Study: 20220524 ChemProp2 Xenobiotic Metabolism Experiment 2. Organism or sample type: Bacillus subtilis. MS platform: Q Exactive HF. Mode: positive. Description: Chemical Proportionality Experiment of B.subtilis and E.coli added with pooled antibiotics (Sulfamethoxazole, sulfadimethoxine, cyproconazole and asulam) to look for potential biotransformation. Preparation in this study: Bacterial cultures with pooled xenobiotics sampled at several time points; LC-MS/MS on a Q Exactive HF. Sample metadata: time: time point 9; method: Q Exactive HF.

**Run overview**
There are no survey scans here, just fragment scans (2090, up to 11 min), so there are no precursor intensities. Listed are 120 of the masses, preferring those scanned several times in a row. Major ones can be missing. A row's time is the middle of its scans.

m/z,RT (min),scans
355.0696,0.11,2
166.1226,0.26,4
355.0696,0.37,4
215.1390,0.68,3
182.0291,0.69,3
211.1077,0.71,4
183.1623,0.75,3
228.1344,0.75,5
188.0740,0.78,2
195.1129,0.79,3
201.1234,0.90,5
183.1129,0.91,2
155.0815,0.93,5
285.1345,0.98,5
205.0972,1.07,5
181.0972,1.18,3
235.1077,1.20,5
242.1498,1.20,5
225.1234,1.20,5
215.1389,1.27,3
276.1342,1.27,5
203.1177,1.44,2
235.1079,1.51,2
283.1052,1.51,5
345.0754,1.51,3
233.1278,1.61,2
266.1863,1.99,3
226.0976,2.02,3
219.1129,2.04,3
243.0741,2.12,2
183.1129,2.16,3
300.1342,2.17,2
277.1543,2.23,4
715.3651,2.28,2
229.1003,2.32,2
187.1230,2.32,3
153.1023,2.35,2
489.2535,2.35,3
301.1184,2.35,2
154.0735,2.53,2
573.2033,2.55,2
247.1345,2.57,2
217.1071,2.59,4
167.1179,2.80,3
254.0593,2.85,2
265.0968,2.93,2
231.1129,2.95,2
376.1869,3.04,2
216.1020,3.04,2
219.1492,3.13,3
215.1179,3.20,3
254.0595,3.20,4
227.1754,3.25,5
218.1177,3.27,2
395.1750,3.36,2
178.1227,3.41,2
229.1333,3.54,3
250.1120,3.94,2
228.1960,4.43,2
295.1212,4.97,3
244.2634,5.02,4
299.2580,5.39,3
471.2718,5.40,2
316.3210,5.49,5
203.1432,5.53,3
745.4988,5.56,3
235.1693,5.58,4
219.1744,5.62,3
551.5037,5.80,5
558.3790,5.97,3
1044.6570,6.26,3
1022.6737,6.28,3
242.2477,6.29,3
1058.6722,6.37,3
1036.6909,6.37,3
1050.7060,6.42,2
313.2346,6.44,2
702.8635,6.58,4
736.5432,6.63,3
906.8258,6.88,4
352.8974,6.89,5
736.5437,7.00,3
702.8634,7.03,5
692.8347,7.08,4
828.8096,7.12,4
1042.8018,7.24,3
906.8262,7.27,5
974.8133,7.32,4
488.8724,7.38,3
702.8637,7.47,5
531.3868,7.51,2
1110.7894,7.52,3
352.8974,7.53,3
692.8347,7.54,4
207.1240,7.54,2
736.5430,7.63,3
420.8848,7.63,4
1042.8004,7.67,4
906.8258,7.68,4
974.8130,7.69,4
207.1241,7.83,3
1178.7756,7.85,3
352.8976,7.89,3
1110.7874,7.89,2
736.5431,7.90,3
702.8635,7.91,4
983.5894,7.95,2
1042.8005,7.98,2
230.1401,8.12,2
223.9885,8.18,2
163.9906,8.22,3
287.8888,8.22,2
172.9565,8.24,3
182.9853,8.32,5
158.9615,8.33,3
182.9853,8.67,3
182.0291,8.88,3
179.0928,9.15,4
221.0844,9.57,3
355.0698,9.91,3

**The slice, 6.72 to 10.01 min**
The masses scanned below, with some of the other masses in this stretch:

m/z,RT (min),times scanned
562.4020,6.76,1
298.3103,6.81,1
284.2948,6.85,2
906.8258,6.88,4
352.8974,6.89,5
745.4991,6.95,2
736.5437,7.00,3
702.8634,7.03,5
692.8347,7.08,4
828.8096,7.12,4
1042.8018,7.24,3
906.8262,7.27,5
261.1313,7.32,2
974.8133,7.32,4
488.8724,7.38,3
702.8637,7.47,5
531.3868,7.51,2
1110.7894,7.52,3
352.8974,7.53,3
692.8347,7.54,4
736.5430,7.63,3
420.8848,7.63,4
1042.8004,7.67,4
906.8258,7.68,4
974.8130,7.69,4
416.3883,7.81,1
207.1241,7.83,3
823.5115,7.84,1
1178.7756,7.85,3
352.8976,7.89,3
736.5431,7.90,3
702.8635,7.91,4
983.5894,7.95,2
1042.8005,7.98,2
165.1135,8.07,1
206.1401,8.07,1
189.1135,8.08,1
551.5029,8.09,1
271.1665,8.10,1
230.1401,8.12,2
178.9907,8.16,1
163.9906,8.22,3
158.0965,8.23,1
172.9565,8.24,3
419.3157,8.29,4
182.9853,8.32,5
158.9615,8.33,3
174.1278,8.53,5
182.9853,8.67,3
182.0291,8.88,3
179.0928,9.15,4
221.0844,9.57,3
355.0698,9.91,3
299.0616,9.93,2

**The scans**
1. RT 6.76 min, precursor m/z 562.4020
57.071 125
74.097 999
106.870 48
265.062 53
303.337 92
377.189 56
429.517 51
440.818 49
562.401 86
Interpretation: Small ions: 74.097 C4H12N+. Ranked ion formulas (unconfirmed): C33H57NO4P+ 0.19. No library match.

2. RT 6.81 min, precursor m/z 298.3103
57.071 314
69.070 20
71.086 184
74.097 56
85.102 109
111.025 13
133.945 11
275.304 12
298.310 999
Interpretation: Likely formula C19H39NO ([M+H]+, ion C19H40NO+).

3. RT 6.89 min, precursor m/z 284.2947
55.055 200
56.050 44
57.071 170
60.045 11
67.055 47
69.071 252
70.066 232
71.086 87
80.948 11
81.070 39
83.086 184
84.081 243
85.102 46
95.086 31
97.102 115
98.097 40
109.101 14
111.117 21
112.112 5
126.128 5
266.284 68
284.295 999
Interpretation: Likely formula C18H37NO ([M+H]+, ion C18H38NO+).
Structure candidates for C18H37NO [M+H]+, most likely first:
- N-octadecylidenehydroxylamine, CCCCCCCCCCCCCCCCCC=NO, p=0.18
- something else, p=0.82

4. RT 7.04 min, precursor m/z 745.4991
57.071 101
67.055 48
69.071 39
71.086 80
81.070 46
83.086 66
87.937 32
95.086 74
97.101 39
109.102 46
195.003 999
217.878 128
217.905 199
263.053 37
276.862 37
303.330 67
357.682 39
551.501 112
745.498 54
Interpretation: Likely formula C38H75O10P ([M+Na]+, ion C38H75NaO10P+). Likely class: Glycerophospholipids.

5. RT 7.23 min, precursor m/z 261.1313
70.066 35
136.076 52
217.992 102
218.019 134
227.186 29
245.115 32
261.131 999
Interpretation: Small ions: 136.076 C8H10NO+, 70.066 C4H8N+. Often a marker: 136.076 (tyrosine immonium), 70.066 (proline immonium); isomers are possible. Formula: undetermined. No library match.

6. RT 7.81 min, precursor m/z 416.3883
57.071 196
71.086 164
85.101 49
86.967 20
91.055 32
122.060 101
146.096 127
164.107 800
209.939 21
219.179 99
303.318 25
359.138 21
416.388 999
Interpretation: Likely formula C28H49NO ([M+H]+, ion C28H50NO+).

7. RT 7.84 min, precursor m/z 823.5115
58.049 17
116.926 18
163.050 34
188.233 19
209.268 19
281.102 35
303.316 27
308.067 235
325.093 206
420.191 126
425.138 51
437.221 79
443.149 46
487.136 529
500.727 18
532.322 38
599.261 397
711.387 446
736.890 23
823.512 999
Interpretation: [M+H]+ of C48H66N6O6; best candidate, uncertain: Ethylhexyl triazone, CCCCC(CC)COC(=O)c1ccc(Nc2nc(Nc3ccc(C(=O)OCC(CC)CCCC)cc3)nc(Nc3ccc(C(=O)OCC(CC)CCCC)cc3)n2)cc1. Likely class: Benzene and substituted derivatives.
Structure candidates for C48H66N6O6 [M+H]+, most likely first:
- Ethylhexyl triazone, CCCCC(CC)COC(=O)c1ccc(Nc2nc(Nc3ccc(C(=O)OCC(CC)CCCC)cc3)nc(Nc3ccc(C(=O)OCC(CC)CCCC)cc3)n2)cc1, p=0.63
- something else, p=0.37

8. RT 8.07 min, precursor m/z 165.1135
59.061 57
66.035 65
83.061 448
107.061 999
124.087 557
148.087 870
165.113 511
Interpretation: Composition C8H13N4+; not identified further.

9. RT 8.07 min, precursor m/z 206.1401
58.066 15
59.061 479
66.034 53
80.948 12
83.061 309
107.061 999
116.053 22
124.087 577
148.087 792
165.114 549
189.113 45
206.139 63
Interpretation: Composition C10H16N5+; not identified further.

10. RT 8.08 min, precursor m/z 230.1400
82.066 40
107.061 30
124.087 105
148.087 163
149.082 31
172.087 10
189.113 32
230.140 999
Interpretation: Composition C12H16N5+; not identified further. Likely class: Diazines.

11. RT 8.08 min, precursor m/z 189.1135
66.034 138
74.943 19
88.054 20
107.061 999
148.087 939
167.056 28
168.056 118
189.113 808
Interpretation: Composition C10H13N4+; not identified further. May be an in-source fragment.

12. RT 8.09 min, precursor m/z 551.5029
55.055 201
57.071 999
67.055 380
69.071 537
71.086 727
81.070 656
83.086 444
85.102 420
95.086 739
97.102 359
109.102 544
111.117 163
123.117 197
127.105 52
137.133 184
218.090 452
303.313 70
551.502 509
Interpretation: Tentative composition C35H67O4+.

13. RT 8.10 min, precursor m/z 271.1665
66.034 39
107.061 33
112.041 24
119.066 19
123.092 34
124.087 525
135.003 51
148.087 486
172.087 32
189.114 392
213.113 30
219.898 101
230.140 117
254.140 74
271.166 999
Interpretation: Tentative composition C14H19N6+.

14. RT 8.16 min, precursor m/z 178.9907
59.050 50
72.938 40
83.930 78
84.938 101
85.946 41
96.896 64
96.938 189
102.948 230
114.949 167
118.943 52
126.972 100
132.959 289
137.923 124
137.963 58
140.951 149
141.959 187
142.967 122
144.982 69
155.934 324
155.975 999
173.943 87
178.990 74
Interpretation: Likely inorganic or metal-containing ion.

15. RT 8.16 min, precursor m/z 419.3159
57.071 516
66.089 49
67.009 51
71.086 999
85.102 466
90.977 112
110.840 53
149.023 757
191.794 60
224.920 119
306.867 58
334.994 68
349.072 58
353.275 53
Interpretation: Likely formula C26H42O4 ([M+H]+, ion C26H43O4+).

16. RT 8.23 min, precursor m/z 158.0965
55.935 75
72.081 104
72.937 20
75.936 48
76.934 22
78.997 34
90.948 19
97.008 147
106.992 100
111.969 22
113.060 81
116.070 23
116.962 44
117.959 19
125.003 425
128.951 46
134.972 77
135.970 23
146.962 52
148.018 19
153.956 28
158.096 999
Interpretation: Formula: undetermined. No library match.

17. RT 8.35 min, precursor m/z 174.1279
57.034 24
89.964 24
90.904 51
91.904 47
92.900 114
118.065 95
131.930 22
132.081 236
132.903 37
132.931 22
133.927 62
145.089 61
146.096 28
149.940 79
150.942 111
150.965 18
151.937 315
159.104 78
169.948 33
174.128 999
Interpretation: Precursor loses C3H6 to 132.081, C4H8 to 118.065. Composition C12H16N+; not identified further.

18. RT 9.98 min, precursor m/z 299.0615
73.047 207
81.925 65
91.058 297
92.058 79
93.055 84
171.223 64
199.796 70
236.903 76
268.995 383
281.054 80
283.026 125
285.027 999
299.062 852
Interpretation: Likely metal adduct ion.

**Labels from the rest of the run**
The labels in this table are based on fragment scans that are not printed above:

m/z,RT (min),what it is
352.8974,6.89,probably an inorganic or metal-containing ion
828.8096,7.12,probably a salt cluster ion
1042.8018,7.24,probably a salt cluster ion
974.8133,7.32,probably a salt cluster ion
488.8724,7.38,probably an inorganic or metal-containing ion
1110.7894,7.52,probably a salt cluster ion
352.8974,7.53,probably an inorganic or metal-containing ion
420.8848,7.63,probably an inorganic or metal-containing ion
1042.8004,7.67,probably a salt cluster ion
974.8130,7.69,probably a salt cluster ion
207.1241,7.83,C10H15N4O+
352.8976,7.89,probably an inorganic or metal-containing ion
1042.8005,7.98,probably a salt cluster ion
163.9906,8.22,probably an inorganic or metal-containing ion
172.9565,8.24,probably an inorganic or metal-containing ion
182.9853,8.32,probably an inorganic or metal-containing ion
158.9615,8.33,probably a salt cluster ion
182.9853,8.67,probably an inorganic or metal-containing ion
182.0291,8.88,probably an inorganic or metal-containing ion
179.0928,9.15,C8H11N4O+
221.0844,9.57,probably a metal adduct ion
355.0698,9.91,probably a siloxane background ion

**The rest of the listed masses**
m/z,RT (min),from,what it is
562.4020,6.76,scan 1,unassigned
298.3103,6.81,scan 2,probably C19H39NO [M+H]+
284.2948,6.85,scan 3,probably C18H37NO [M+H]+
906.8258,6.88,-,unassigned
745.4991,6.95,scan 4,probably C38H75O10P [M+Na]+
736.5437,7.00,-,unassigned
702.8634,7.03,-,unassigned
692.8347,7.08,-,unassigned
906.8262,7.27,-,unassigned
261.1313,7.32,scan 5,unassigned
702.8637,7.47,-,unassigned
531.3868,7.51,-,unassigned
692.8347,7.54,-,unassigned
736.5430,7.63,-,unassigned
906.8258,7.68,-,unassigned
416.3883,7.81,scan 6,probably C28H49NO [M+H]+
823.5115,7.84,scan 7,"tentatively Ethylhexyl triazone, C48H66N6O6 [M+H]+, usually a lab contaminant"
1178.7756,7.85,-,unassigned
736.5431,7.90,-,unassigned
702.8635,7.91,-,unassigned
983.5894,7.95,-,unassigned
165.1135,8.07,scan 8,C8H13N4+
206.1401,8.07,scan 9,C10H16N5+
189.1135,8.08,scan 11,C10H13N4+
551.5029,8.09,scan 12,tentatively C35H67O4+
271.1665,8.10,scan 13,tentatively C14H19N6+
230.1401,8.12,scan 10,C12H16N5+
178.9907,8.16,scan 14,probably an inorganic or metal-containing ion
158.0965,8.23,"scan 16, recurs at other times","unassigned (perhaps background, or a peak's tail)"
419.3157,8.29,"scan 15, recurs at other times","probably C26H42O4 [M+H]+ (perhaps background, or a peak's tail)"
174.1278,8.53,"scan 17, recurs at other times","probably C12H16N+ (perhaps background, or a peak's tail)"
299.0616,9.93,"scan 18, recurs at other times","probably a metal adduct ion (perhaps background, or a peak's tail)"